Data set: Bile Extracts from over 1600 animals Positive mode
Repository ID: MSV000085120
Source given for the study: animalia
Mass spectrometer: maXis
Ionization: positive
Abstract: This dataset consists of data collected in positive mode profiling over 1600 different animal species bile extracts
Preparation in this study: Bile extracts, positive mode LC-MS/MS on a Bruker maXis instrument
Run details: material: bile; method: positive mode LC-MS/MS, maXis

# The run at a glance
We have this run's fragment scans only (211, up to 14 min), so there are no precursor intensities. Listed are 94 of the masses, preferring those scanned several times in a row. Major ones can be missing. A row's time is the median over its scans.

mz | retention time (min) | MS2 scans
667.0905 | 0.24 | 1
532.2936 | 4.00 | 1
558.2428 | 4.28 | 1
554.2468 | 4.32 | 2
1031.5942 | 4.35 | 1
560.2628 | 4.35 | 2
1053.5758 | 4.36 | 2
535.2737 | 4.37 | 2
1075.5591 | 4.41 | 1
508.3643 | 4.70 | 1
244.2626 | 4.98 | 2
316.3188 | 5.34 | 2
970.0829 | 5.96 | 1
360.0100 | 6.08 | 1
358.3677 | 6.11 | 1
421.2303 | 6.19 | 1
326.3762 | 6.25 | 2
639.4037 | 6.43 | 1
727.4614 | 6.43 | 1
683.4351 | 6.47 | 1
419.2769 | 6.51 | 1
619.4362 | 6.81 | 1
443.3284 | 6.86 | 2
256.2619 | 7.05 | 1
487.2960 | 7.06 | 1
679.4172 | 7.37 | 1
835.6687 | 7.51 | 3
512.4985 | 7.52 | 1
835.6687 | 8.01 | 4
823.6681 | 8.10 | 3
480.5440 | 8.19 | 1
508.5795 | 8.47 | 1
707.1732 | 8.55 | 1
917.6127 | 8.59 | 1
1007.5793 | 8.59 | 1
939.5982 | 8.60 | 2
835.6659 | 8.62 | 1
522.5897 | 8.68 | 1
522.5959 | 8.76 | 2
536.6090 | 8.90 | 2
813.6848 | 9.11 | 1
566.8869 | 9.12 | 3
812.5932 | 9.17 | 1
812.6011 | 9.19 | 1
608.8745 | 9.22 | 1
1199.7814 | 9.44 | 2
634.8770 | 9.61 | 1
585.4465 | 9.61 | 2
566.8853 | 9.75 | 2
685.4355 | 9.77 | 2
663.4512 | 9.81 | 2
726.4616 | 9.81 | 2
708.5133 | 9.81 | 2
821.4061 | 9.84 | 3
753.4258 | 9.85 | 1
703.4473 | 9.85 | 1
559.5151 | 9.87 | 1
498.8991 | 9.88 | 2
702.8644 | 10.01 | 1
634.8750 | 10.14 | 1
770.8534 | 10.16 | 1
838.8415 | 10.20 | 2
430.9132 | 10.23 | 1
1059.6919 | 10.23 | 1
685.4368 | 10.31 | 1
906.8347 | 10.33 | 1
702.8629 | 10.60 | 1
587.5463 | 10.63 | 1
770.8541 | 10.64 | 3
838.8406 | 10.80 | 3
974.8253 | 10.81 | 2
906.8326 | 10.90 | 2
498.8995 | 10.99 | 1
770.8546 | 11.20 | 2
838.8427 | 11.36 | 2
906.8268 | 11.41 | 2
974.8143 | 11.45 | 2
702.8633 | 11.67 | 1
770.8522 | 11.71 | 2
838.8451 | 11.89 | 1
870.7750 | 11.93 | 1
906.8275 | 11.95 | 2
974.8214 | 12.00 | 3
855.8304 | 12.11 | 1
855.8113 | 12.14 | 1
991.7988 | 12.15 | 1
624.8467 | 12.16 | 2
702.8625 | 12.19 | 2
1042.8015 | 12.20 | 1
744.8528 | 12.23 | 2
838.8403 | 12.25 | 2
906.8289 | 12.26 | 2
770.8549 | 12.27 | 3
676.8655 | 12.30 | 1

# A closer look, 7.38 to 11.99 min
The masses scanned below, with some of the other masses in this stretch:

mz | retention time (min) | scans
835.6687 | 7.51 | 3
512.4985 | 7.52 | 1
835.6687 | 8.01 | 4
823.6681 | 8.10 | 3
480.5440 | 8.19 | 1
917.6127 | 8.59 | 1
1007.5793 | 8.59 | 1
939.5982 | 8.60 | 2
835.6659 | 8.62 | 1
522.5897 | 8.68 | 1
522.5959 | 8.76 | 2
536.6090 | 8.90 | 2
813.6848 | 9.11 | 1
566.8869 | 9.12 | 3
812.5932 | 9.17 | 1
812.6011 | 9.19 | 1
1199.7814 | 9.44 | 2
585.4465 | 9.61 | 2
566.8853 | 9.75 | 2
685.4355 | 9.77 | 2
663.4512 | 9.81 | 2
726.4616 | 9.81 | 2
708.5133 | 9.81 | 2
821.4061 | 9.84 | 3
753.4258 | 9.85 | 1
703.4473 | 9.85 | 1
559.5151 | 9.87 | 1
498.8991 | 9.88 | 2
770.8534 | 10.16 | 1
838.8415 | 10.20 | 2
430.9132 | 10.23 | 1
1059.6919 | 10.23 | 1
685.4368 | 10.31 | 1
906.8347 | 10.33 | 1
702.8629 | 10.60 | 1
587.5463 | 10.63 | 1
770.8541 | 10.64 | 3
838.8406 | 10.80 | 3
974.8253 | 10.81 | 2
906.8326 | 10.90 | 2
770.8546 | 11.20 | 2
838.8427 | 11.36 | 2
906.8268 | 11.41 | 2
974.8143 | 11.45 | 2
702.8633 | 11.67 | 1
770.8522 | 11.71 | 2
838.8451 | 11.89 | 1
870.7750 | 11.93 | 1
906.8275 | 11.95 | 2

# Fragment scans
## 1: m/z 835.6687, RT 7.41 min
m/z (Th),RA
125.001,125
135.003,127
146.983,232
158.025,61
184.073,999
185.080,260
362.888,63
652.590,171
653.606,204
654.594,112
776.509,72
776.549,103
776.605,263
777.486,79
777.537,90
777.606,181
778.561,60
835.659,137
Likely formula C49H91N2O6P ([M+H]+, ion C49H92N2O6P+). Confidence 0.98. Likely class: Sphingolipids.

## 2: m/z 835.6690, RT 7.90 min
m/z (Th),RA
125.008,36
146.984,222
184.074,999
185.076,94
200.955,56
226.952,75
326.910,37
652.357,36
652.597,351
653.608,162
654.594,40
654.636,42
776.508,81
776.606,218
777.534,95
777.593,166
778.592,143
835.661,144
The ion is C47H93N2NaO6P+. Confidence 0.95. Likely class: Sphingolipids.

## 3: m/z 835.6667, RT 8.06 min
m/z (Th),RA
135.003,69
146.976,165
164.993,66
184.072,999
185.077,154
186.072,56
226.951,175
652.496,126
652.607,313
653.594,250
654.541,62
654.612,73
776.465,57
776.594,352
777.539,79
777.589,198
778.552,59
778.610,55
Assigned product ions: 778.610 C44H86NNaO6P+, 777.589 C43H83N2NaO6P+, 776.594 C44H84NNaO6P+. The ion is C47H93N2NaO6P+. Confidence 0.93.

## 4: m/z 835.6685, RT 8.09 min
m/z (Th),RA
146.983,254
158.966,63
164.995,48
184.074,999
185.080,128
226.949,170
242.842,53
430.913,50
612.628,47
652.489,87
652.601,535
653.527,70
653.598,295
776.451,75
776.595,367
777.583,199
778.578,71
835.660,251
The ion is C47H93N2NaO6P+. Confidence 0.95. Likely class: Sphingolipids.

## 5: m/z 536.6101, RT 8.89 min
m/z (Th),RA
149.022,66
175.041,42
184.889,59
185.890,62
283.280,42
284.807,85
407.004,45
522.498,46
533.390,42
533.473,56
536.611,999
Tentative composition C37H78N+. This scan alone may not settle the call.

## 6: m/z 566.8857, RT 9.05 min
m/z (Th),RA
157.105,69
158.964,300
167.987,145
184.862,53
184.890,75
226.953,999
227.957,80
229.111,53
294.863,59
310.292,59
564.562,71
Likely salt cluster ion. Confidence 0.86.

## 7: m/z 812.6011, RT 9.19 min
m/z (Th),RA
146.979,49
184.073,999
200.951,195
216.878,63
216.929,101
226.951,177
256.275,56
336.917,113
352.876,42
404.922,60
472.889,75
Tentative composition C44H86NNaO8P+. What was isolated is the M+2 isotope of that ion. Confidence 0.69.

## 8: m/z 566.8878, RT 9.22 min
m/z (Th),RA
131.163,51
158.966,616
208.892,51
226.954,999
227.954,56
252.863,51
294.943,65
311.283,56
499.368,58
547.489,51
Likely salt cluster ion. Confidence 0.80.

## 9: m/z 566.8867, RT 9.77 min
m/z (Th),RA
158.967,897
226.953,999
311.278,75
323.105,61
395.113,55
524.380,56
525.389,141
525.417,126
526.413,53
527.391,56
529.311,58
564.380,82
Likely salt cluster ion. This scan alone may not settle the call. Confidence 0.78.

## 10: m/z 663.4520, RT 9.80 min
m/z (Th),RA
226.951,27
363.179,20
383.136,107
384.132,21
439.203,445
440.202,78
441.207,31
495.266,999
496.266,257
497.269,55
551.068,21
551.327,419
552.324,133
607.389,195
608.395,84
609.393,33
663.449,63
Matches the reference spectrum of Tris(2,4-di-tert-butylphenyl)phosphate. Formula C42H63O4P, ion [M+H]+, structure CC(C)(C)c1ccc(OP(=O)(Oc2ccc(C(C)(C)C)cc2C(C)(C)C)Oc2ccc(C(C)(C)C)cc2C(C)(C)C)c(C(C)(C)C)c1. Class: Organic acids and derivatives > Organic phosphoric acids and derivatives.

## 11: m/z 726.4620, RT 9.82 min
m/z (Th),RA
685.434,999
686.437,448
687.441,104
Ranked ion formulas (unconfirmed): C35H68NO14+ 0.12.

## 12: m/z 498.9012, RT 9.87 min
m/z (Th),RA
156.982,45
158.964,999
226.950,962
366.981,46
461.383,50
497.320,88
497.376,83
Likely salt cluster ion. Confidence 0.80.

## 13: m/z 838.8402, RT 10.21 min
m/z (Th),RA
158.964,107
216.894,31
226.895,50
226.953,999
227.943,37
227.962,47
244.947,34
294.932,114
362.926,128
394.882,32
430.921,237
Likely salt cluster ion. Confidence 0.89.

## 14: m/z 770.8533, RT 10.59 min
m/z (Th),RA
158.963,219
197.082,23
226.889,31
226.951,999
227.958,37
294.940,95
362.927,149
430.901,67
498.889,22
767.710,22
Likely salt cluster ion. Confidence 0.90.

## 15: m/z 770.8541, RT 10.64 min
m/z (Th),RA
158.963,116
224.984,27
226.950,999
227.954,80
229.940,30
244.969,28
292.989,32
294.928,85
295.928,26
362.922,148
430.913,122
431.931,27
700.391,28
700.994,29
Likely salt cluster ion. This scan alone may not settle the call. Confidence 0.88.

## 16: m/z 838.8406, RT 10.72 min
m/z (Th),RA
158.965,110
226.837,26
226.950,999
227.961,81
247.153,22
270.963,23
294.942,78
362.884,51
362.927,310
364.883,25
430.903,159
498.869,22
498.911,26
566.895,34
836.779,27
Likely salt cluster ion. Confidence 0.89.

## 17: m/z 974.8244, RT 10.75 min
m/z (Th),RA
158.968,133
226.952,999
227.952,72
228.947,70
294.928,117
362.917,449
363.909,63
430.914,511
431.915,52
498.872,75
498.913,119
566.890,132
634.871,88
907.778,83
Tentative composition C63H108NO6+. This scan alone may not settle the call. Much of the strong signal is not assigned to this ion.

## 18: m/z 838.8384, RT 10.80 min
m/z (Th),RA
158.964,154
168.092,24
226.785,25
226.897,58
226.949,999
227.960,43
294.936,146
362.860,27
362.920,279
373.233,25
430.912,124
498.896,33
Likely salt cluster ion. Confidence 0.89.

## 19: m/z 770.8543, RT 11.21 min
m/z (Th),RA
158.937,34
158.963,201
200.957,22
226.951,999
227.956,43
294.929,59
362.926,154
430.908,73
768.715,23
Likely salt cluster ion. This scan alone may not settle the call. Confidence 0.88.

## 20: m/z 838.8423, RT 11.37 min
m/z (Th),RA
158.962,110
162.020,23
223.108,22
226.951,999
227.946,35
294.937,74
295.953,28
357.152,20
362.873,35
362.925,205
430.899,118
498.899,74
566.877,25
Likely salt cluster ion. Confidence 0.89.

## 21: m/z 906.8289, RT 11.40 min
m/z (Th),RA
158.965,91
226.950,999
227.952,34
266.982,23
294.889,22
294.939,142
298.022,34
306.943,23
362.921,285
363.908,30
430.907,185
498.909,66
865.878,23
Likely salt cluster ion. Confidence 0.90.

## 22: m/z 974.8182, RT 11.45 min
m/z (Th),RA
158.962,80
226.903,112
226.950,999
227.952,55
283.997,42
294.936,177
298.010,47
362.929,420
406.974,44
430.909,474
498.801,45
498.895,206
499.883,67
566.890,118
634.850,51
Likely salt cluster ion. Confidence 0.65.

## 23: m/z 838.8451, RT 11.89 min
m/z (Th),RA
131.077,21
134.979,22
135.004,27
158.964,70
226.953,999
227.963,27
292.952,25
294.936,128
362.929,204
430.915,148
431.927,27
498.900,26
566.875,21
Likely salt cluster ion: C12H8O20F6Na11+. Confidence 0.89.

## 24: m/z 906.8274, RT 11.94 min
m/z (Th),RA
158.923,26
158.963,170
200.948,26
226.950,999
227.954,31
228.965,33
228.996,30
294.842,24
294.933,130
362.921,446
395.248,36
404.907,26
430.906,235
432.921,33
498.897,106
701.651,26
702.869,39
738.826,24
Likely salt cluster ion. Confidence 0.90.

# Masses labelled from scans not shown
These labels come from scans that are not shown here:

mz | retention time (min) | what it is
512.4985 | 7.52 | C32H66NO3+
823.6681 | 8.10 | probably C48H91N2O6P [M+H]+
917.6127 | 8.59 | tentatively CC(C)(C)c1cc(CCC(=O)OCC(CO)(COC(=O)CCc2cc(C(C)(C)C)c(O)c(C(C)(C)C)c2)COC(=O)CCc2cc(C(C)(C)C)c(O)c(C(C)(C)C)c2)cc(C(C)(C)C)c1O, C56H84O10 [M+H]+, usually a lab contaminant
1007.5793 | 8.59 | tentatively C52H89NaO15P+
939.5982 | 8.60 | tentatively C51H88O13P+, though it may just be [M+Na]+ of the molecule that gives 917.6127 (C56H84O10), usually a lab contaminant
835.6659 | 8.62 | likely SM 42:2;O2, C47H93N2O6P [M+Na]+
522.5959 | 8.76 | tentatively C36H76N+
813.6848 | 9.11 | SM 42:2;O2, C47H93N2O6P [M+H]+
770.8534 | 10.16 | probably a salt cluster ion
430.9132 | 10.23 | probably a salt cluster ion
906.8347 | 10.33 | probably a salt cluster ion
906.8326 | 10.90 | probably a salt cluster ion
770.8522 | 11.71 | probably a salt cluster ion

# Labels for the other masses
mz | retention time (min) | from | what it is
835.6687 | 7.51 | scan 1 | probably C49H91N2O6P [M+H]+
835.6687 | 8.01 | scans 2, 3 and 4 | C47H93N2NaO6P+
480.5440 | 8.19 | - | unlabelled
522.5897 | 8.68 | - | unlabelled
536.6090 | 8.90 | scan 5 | tentatively C37H78N+
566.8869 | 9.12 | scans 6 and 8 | probably a salt cluster ion
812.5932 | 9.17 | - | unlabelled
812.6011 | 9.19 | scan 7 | perhaps an isotope peak of C44H86NNaO8P+
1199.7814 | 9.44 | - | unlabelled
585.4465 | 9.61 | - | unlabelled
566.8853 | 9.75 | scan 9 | probably a salt cluster ion
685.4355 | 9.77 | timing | probably [M+Na]+ of the molecule that gives 663.4512 (putatively Tris(2,4-di-tert-butylphenyl)phosphate), usually a lab contaminant
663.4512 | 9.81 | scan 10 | putatively Tris(2,4-di-tert-butylphenyl)phosphate, C42H63O4P [M+H]+, usually a lab contaminant
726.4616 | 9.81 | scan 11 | unlabelled
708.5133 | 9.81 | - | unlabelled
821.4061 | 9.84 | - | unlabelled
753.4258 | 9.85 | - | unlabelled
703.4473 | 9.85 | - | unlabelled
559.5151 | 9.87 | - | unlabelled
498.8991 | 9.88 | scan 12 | probably a salt cluster ion
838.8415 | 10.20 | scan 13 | probably a salt cluster ion
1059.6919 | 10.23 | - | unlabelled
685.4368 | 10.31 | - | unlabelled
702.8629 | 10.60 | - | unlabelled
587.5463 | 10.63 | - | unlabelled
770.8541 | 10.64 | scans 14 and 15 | probably a salt cluster ion
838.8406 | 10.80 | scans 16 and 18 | probably a salt cluster ion
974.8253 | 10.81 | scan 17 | tentatively C63H108NO6+ (the spectrum may be mixed)
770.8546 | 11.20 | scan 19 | probably a salt cluster ion
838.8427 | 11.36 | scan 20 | probably a salt cluster ion
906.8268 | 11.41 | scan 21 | probably a salt cluster ion
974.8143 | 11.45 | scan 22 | probably a salt cluster ion
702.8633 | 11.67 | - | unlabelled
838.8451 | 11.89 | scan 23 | probably a salt cluster ion
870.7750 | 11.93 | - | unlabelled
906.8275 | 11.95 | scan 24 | probably a salt cluster ion

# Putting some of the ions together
- At 9.81 min, 2 masses probably come from one molecule, putatively Tris(2,4-di-tert-butylphenyl)phosphate (C42H63O4P), usually a lab contaminant: 663.4512 [M+H]+ and 685.4355 [M+Na]+.